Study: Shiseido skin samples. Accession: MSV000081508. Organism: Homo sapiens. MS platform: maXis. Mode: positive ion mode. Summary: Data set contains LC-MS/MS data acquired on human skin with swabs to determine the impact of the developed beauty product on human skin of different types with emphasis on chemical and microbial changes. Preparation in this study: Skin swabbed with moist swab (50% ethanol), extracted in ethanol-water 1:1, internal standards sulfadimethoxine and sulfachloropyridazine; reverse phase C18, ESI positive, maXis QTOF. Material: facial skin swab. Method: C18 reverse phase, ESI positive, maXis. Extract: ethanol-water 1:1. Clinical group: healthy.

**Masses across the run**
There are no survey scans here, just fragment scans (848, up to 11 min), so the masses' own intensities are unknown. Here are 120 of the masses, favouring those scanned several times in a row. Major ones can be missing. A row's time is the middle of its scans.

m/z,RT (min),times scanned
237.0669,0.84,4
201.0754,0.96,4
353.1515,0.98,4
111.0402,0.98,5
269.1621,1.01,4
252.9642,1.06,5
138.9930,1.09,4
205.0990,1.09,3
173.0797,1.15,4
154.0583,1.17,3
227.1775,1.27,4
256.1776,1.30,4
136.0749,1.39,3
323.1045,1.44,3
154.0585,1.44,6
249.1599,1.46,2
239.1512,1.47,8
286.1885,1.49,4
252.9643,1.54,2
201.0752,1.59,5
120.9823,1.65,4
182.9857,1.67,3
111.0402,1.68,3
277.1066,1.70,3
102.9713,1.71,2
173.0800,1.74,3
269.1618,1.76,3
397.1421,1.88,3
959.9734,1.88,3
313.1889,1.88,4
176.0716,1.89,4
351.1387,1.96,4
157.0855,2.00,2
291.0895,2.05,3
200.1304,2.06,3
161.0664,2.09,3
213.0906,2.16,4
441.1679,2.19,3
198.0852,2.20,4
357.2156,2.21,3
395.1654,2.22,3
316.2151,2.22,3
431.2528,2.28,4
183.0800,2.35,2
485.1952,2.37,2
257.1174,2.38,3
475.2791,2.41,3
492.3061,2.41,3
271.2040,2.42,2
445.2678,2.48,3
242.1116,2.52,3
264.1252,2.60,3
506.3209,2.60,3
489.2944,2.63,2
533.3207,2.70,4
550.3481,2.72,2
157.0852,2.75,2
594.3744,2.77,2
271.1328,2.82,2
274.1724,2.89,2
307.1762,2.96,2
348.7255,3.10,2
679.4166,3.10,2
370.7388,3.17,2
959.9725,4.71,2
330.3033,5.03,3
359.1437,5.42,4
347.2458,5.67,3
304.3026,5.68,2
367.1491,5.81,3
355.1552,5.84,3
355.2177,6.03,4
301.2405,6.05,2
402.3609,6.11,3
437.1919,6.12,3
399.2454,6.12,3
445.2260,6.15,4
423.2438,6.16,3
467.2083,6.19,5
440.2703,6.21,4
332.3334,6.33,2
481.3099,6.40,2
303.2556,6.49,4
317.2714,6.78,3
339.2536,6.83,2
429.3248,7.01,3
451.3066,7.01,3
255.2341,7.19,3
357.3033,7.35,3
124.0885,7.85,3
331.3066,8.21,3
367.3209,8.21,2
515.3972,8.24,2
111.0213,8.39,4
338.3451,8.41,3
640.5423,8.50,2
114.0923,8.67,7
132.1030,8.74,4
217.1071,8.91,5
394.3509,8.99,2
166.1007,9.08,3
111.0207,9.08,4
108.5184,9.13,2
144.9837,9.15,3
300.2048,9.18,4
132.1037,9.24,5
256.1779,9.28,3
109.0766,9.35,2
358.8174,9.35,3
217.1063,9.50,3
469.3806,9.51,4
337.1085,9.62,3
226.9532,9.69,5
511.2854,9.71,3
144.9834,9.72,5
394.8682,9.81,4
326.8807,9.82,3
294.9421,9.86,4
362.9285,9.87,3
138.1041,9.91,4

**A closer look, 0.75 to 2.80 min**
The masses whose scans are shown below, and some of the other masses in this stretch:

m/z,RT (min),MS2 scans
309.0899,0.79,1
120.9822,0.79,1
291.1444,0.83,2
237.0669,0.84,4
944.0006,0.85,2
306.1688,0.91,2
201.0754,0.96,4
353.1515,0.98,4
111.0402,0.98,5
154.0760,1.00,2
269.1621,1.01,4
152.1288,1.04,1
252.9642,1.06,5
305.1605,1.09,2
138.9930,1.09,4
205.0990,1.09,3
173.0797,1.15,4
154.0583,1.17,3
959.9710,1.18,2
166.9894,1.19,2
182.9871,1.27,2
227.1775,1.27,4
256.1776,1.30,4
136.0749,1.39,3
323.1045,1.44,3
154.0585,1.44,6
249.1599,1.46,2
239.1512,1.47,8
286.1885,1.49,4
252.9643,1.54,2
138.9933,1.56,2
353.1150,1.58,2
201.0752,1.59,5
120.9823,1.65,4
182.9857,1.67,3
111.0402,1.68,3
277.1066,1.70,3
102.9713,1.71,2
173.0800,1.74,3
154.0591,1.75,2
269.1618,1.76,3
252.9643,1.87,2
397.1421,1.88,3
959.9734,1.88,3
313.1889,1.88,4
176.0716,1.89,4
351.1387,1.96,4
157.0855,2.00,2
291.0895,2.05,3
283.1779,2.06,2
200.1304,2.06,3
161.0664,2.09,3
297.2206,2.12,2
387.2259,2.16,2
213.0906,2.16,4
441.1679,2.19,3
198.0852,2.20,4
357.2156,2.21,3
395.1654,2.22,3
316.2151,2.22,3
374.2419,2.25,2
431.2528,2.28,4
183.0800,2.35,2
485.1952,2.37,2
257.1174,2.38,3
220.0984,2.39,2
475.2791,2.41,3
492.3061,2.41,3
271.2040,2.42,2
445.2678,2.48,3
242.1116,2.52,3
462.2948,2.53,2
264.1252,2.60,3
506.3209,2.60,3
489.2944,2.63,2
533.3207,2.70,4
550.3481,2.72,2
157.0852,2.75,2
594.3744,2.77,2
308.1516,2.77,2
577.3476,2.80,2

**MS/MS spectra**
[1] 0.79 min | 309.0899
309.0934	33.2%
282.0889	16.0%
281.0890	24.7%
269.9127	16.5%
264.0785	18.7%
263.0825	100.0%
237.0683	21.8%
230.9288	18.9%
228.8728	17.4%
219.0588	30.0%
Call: Tentative composition C17H13N2O4+. This scan alone may not settle the call.

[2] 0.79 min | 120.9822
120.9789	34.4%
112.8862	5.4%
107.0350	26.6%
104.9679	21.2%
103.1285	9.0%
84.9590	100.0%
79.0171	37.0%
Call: Reads as inorganic or metal-containing ion. This scan alone may not settle the call.

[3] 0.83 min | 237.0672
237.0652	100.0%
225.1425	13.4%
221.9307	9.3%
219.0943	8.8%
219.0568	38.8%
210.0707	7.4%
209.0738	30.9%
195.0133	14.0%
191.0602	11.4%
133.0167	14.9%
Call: Tentative composition C14H9N2O2+. This scan alone may not settle the call.

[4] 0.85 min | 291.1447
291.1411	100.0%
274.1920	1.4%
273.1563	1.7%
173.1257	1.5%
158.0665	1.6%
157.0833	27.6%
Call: Tentative composition C11H24NaO7+. This ion alone may not settle the call.
Peaks:
  157.0833 C6H14NaO3+
  291.1411 C11H24NaO7+ precursor

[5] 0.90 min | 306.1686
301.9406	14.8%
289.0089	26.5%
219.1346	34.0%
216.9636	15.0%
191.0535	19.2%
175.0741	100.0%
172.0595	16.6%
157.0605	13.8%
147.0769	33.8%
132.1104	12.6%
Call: Likely formula C12H23N3O6 ([M+H]+, ion C12H24N3O6+). Class: Polypeptides. This scan alone may not settle the call.
Peaks:
  147.0769 C5H11N2O3+
  157.0605 C6H9N2O3+
  172.0595 C7H10NO4+
  219.1346 C9H19N2O4+ loss of C3H5NO2
Candidates for C12H23N3O6 [M+H]+, with the chance of each:
  Ser-Ser-Leu, CC(C)CC(NC(=O)C(CO)NC(=O)C(N)CO)C(=O)O: 28%
  Ser-Ser-Ile, CCC(C)C(NC(=O)C(CO)NC(=O)C(N)CO)C(=O)O: 9%
  other: 63%

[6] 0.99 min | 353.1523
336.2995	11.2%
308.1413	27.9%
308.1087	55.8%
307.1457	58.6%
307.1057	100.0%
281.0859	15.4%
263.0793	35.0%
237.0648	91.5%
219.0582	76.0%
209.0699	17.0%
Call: Tentative composition C20H21N2O4+. This scan alone may not settle the call.
Peaks:
  209.0699 C13H9N2O+
  237.0648 C14H9N2O2+
  263.0793 C16H11N2O2+ loss of C4H10O2
  307.1057 C18H15N2O3+ loss of C2H6O
  307.1457 C19H19N2O2+ loss of CH2O2

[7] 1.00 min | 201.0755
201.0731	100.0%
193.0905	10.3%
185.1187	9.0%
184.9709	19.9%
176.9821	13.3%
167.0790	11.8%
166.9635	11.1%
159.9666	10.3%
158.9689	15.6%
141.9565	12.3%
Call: Reads as inorganic or metal-containing ion. This scan alone may not settle the call.

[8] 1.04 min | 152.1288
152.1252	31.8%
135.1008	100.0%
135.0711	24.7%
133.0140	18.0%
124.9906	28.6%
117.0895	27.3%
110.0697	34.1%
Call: Likely formula C6H14O3 ([M+NH4]+, ion C6H18NO3+). This scan alone may not settle the call.
Peaks:
  117.0895 C6H13O2+ loss of H2O + NH3
  135.1008 C6H15O3+ loss of NH3
Candidates for C6H14O3 [M+NH4]+, with the chance of each:
  2-(2-Ethoxyethoxy)ethanol, CCOCCOCCO: 25%
  1,1'-oxydi-2-propanol, CC(O)COCC(C)O: 5%
  3-(3-hydroxypropoxy)propan-1-ol, OCCCOCCCO: 4%
  other: 66%

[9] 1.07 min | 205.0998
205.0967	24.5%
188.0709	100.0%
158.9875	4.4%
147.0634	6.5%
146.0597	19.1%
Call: Tentatively Tryptophan, NC(Cc1c[nH]c2ccccc12)C(=O)O (C11H12N2O2, [M+H]+). This scan alone may not settle the call.
Peaks:
  146.0597 C9H8NO+ loss of C2H5NO
  188.0709 C11H10NO2+ loss of NH3
  205.0967 C11H13N2O2+ precursor
Candidates for C11H12N2O2 [M+H]+, with the chance of each:
  Tryptophan, NC(Cc1c[nH]c2ccccc12)C(=O)O: 69%
  other: 31%

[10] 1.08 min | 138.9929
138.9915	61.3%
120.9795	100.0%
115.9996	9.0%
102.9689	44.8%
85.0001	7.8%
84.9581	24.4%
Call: Reads as calcium adduct ion (CaCH7O5+).

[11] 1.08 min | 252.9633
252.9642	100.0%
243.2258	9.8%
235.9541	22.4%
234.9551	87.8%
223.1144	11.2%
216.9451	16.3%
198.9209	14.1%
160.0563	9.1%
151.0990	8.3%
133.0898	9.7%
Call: Reads as inorganic or metal-containing ion. This scan alone may not settle the call.

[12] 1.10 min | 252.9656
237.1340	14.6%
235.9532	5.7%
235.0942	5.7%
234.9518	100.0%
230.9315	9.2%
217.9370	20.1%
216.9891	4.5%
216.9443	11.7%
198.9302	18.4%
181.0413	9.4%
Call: Reads as inorganic or metal-containing ion.

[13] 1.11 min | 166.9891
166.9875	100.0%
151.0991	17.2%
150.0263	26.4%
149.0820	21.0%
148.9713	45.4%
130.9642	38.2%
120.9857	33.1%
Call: Reads as inorganic or metal-containing ion.

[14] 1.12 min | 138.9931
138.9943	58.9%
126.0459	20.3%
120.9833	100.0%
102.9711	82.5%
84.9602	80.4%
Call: Reads as calcium adduct ion (CaCH7O5+).

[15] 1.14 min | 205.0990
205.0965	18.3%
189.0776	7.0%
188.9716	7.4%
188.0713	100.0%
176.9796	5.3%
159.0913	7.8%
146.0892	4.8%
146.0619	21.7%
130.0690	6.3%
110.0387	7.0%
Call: Tentatively Tryptophan, NC(Cc1c[nH]c2ccccc12)C(=O)O (C11H12N2O2, [M+H]+). This scan alone may not settle the call.
Peaks:
  146.0619 C9H8NO+ loss of C2H5NO
  159.0913 C10H11N2+ loss of CH2O2
  188.0713 C11H10NO2+ loss of NH3
  205.0965 C11H13N2O2+ precursor
Candidates for C11H12N2O2 [M+H]+, with the chance of each:
  Tryptophan, NC(Cc1c[nH]c2ccccc12)C(=O)O: 69%
  other: 31%

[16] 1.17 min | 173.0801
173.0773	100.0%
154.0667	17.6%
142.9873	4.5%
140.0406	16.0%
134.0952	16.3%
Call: Tentative composition C6H14NaO4+. This ion alone may not settle the call.

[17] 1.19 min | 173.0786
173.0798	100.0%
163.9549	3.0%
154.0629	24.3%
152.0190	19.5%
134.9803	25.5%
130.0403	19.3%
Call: Tentative composition C6H14NaO4+. This ion alone may not settle the call.

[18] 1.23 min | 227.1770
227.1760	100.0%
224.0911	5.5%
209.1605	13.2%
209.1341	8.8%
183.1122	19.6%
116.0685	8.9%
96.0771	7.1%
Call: Tentative composition C12H23N2O2+. This scan alone may not settle the call.

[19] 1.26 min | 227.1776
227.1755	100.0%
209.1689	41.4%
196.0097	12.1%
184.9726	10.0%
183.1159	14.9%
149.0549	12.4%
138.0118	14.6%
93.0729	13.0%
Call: Tentative composition C12H23N2O2+. This scan alone may not settle the call.

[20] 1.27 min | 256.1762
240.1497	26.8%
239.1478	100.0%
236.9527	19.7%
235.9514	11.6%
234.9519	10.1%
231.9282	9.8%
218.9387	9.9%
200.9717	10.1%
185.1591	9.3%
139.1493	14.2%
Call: [M+NH4]+ of C10H22O6, probably pentaethylene glycol, OCCOCCOCCOCCOCCO. This scan alone may not settle the call.
Peaks:
  239.1478 C10H23O6+ loss of NH3
Candidates for C10H22O6 [M+NH4]+, with the chance of each:
  pentaethylene glycol, OCCOCCOCCOCCOCCO: 82%
  other: 18%

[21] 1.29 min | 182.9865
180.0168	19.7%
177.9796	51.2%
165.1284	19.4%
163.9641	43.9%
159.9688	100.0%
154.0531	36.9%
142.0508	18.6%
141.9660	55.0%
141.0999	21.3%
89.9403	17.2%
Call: Tentative composition C9H4NaOS+. This scan alone may not settle the call. Much of the strong signal is not assigned to this ion.

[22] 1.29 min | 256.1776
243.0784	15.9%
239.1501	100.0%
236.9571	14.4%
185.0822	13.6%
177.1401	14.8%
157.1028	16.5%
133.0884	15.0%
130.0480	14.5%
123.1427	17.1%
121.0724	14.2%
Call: The ion is C10H26NO6+. This scan alone may not settle the call.

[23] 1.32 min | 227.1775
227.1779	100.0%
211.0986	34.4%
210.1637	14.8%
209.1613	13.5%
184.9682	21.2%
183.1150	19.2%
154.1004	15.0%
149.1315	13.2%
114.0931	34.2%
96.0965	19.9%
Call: The ion is C12H23N2O2+. This scan alone may not settle the call.

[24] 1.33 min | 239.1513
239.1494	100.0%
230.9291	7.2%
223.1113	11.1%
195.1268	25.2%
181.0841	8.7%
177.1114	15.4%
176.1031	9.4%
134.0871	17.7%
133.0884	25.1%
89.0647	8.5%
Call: The ion is C10H23O6+. This scan alone may not settle the call.

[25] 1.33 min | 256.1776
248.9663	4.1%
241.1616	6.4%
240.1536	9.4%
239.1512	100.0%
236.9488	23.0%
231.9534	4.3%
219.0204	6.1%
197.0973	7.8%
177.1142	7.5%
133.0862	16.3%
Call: [M+NH4]+ of C10H22O6, probably pentaethylene glycol, OCCOCCOCCOCCOCCO. This scan alone may not settle the call.
Peaks:
  133.0862 C6H13O3+ from *CCOCCOCCO
  177.1142 C8H17O4+ from *CCOCCOCCOCCO
  239.1512 C10H23O6+ loss of NH3
Candidates for C10H22O6 [M+NH4]+, with the chance of each:
  pentaethylene glycol, OCCOCCOCCOCCOCCO: 81%
  other: 19%

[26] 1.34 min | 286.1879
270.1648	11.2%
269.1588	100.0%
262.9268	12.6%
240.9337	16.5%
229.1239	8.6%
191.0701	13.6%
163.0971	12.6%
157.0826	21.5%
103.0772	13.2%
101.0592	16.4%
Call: Likely formula C11H24O7 ([M+NH4]+, ion C11H28NO7+). This scan alone may not settle the call.
Peaks:
  101.0592 C5H9O2+
  103.0772 C5H11O2+
  269.1588 C11H25O7+ loss of NH3
Candidates for C11H24O7 [M+NH4]+, with the chance of each:
  2-[2-[2,3-bis(2-hydroxyethoxy)propoxy]ethoxy]ethanol, OCCOCCOCC(COCCO)OCCO: 11%
  1,3-bis[2-(2-hydroxyethoxy)ethoxy]propan-2-ol, OCCOCCOCC(O)COCCOCCO: 11%
  OCCOCC(CO)(COCCO)COCCO: 6%
  COCC(CO)(CO)COCC(CO)(CO)CO: 5%
  other: 67%

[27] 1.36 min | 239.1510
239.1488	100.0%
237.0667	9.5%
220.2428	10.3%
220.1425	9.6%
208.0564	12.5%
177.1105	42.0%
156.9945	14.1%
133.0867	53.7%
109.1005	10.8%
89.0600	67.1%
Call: [M+H]+ of C10H22O6, probably pentaethylene glycol, OCCOCCOCCOCCOCCO. Class: Organooxygen compounds.
Peaks:
  89.0600 C4H9O2+ from *CCOCCO
  109.1005 C8H13+
  133.0867 C6H13O3+ from *CCOCCOCCO
  177.1105 C8H17O4+ from *CCOCCOCCOCCO
  239.1488 C10H23O6+ precursor
Candidates for C10H22O6 [M+H]+, with the chance of each:
  pentaethylene glycol, OCCOCCOCCOCCOCCO: 88%
  other: 12%

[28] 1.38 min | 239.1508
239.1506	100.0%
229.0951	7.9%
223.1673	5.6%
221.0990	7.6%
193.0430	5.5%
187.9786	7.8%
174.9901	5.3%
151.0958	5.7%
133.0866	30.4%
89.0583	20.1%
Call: [M+H]+ of C10H22O6, probably pentaethylene glycol, OCCOCCOCCOCCOCCO. Class: Organooxygen compounds. This scan alone may not settle the call.
Peaks:
  89.0583 C4H9O2+ from *CCOCCO
  133.0866 C6H13O3+ from *CCOCCOCCO
  151.0958 C6H15O4+ from *OCCOCCOCCO
  239.1506 C10H23O6+ precursor
Candidates for C10H22O6 [M+H]+, with the chance of each:
  pentaethylene glycol, OCCOCCOCCOCCOCCO: 86%
  other: 14%

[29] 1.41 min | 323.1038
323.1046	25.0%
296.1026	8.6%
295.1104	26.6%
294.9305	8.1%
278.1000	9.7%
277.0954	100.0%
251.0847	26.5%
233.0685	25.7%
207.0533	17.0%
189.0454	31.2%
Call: Tentative composition C18H15N2O4+. This scan alone may not settle the call.
Peaks:
  251.0847 C15H11N2O2+ loss of C3H4O2
  277.0954 C17H13N2O2+ loss of CH2O2
  295.1104 C17H15N2O3+ loss of CO
  323.1046 C18H15N2O4+ precursor
Candidates for C18H14N2O4 [M+H]+, with the chance of each:
  CC(C(=O)O)N1C(=O)c2ccccc2N2C(=O)c3ccccc3C21 (in silico): 12%
  other: 88%

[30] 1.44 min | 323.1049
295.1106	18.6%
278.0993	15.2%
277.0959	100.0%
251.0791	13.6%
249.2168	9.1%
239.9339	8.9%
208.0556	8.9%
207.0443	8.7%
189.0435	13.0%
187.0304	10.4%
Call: Tentative composition C18H15N2O4+. This scan alone may not settle the call.
Peaks:
  251.0791 C15H11N2O2+ loss of C3H4O2
  277.0959 C17H13N2O2+ loss of CH2O2
  295.1106 C17H15N2O3+ loss of CO
Candidates for C18H14N2O4 [M+H]+, with the chance of each:
  CC(C(=O)O)N1C(=O)c2ccccc2N2C(=O)c3ccccc3C21 (in silico): 12%
  other: 88%

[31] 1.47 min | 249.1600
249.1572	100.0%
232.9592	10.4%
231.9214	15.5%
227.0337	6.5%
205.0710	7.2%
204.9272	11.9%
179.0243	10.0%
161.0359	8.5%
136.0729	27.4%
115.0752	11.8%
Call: Tentative composition C12H22N2NaO2+. This scan alone may not settle the call.

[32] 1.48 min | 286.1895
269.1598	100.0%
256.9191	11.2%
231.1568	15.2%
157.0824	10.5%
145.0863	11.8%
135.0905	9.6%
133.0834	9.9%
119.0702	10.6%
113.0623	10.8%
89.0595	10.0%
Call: Likely formula C11H24O7 ([M+NH4]+, ion C11H28NO7+). This scan alone may not settle the call.
Peaks:
  89.0595 C4H9O2+
  119.0702 C5H11O3+
  145.0863 C7H13O3+
  269.1598 C11H25O7+ loss of NH3
Candidates for C11H24O7 [M+NH4]+, with the chance of each:
  1,3-bis[2-(2-hydroxyethoxy)ethoxy]propan-2-ol, OCCOCCOCC(O)COCCOCCO: 19%
  OCCOCC(CO)(COCCO)COCCO: 7%
  COCC(O)COCC(O)COCC(O)COC: 3%
  COCC(CO)(CO)COCC(CO)(CO)CO: 3%
  OCCOCCOCCOCC(CO)(CO)CO: 3%
  other: 65%

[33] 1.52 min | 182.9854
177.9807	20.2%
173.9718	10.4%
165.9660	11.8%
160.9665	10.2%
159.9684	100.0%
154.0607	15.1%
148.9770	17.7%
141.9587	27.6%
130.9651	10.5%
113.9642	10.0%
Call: Reads as inorganic or metal-containing ion.

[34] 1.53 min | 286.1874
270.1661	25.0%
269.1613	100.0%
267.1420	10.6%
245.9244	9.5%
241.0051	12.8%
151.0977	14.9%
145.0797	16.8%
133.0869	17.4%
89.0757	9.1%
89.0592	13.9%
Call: Likely formula C11H24O7 ([M+NH4]+, ion C11H28NO7+). This scan alone may not settle the call.
Peaks:
  89.0592 C4H9O2+
  133.0869 C6H13O3+
  151.0977 C6H15O4+
  269.1613 C11H25O7+ loss of NH3
Candidates for C11H24O7 [M+NH4]+, with the chance of each:
  2-[2-[2,3-bis(2-hydroxyethoxy)propoxy]ethoxy]ethanol, OCCOCCOCC(COCCO)OCCO: 12%
  1,3-bis[2-(2-hydroxyethoxy)ethoxy]propan-2-ol, OCCOCCOCC(O)COCCOCCO: 12%
  OCCOCC(CO)(COCCO)COCCO: 6%
  COCC(CO)(CO)COCC(CO)(CO)CO: 6%
  other: 64%

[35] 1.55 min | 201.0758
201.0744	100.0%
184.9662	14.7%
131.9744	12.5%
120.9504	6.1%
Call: Reads as inorganic or metal-containing ion. This scan alone may not settle the call.

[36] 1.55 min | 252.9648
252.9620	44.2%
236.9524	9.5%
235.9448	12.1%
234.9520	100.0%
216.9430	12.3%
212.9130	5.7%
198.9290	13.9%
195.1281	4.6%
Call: Reads as inorganic or metal-containing ion.

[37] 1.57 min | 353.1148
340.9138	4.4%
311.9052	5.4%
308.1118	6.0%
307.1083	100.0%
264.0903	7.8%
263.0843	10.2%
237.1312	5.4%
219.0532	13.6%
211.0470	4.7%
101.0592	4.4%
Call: Tentative composition C19H17N2O5+. This scan alone may not settle the call.
Peaks:
  101.0592 C5H9O2+
  263.0843 C16H11N2O2+ loss of C3H6O3
  307.1083 C18H15N2O3+ loss of CH2O2

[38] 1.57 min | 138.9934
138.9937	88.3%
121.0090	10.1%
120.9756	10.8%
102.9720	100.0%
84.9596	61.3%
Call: Reads as calcium adduct ion (CaCH7O5+).

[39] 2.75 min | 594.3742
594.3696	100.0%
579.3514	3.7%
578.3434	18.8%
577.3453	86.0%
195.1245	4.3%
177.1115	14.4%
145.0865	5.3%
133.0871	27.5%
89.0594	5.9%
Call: The ion is C25H56NO14+. Class: Glycerolipids.
Peaks:
  89.0594 C4H9O2+
  133.0871 C6H13O3+
  145.0865 C7H13O3+
  177.1115 C8H17O4+
  195.1245 C8H19O5+
  577.3453 C25H53O14+ loss of NH3
  578.3434 C24H52NO14+ loss of CH4
  594.3696 C25H56NO14+ precursor

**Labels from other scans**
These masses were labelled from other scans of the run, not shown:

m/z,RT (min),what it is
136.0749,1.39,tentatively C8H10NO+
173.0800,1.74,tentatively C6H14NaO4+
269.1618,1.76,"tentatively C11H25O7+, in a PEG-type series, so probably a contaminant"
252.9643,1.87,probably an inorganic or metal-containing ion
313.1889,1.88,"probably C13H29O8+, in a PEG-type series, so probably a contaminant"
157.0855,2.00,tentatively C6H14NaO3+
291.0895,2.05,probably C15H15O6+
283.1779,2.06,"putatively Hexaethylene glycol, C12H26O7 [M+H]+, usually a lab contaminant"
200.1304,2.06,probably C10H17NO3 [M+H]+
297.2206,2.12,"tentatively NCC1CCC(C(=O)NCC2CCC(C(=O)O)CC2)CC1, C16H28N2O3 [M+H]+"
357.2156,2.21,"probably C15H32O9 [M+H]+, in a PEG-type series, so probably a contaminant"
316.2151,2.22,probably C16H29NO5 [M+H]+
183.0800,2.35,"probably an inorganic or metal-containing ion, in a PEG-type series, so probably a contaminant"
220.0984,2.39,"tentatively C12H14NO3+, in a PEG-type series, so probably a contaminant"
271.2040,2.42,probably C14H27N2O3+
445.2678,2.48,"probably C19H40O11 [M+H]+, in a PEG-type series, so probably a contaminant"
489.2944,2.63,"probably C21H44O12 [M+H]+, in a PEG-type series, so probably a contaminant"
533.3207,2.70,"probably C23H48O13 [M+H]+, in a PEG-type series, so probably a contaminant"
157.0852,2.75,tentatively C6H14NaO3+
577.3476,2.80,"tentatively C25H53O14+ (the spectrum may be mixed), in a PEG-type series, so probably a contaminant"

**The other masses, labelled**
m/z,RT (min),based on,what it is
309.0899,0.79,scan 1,tentatively C17H13N2O4+
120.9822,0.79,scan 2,probably an inorganic or metal-containing ion
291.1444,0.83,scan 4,tentatively C11H24NaO7+
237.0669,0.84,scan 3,tentatively C14H9N2O2+
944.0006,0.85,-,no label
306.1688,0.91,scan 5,probably C12H23N3O6 [M+H]+
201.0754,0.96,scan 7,probably an inorganic or metal-containing ion
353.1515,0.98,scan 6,tentatively C20H21N2O4+
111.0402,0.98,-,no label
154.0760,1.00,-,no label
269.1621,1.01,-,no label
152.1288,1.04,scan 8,probably C6H14O3 [M+NH4]+
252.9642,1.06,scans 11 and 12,probably an inorganic or metal-containing ion
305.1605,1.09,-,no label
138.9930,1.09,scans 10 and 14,probably a calcium adduct ion
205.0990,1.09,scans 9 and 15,"tentatively Tryptophan, C11H12N2O2 [M+H]+"
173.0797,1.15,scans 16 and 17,tentatively C6H14NaO4+
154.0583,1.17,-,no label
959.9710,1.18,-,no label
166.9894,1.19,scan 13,probably an inorganic or metal-containing ion
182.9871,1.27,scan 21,tentatively C9H4NaOS+ (the spectrum may be mixed)
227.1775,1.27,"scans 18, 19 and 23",tentatively C12H23N2O2+
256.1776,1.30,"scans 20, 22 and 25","likely pentaethylene glycol, C10H22O6 [M+NH4]+, usually a lab contaminant"
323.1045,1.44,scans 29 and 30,tentatively C18H15N2O4+
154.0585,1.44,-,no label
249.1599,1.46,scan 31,tentatively C12H22N2NaO2+
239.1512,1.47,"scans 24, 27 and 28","likely pentaethylene glycol, C10H22O6 [M+H]+, usually a lab contaminant"
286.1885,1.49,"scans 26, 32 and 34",probably C11H24O7 [M+NH4]+
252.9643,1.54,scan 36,probably an inorganic or metal-containing ion
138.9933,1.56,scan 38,probably a calcium adduct ion
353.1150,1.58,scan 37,tentatively C19H17N2O5+
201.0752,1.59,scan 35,probably an inorganic or metal-containing ion
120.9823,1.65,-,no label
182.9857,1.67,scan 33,probably an inorganic or metal-containing ion
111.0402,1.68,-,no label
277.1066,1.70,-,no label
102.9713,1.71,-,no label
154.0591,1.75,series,"probably a PEG-type polymer or detergent, one of a series with steps of C2H4O"
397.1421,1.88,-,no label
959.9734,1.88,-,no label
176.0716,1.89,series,"probably a PEG-type polymer or detergent, one of a series with steps of C2H4O"
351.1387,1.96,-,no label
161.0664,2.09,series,"probably a PEG-type polymer or detergent, one of a series with steps of C2H4O"
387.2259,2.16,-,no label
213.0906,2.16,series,"probably a PEG-type polymer or detergent, one of a series with steps of C2H4O"
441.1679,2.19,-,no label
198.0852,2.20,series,"probably a PEG-type polymer or detergent, one of a series with steps of C2H4O"
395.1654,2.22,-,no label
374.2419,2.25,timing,"probably [M+NH4]+ of the molecule that gives 357.2156 (C15H32O9), in a PEG-type series, so probably a contaminant"
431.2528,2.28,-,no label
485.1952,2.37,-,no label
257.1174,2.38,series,"probably a PEG-type polymer or detergent, one of a series with steps of C2H4O"
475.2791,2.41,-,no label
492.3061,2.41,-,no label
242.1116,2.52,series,"probably a PEG-type polymer or detergent, one of a series with steps of C2H4O"
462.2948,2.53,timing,"probably [M+NH4]+ of the molecule that gives 445.2678 (C19H40O11), in a PEG-type series, so probably a contaminant"
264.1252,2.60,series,"probably a PEG-type polymer or detergent, one of a series with steps of C2H4O"
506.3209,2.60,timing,"probably [M+NH4]+ of the molecule that gives 489.2944 (C21H44O12), in a PEG-type series, so probably a contaminant"
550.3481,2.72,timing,"probably [M+NH4]+ of the molecule that gives 533.3207 (C23H48O13), in a PEG-type series, so probably a contaminant"
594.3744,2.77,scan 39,"C25H56NO14+, in a PEG-type series, so probably a contaminant"
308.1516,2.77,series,"probably a PEG-type polymer or detergent, one of a series with steps of C2H4O"

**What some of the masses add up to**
- At 2.21 min, 2 masses probably come from one molecule, C15H32O9, in a PEG-type series, so probably a contaminant: 357.2156 [M+H]+ and 374.2419 [M+NH4]+.
- At 2.48 min, 2 masses probably come from one molecule, C19H40O11, in a PEG-type series, so probably a contaminant: 445.2678 [M+H]+ and 462.2948 [M+NH4]+.
- At 2.63 min, 2 masses probably come from one molecule, C21H44O12, in a PEG-type series, so probably a contaminant: 489.2944 [M+H]+ and 506.3209 [M+NH4]+.
- At 2.70 min, 2 masses probably come from one molecule, C23H48O13, in a PEG-type series, so probably a contaminant: 533.3207 [M+H]+ and 550.3481 [M+NH4]+.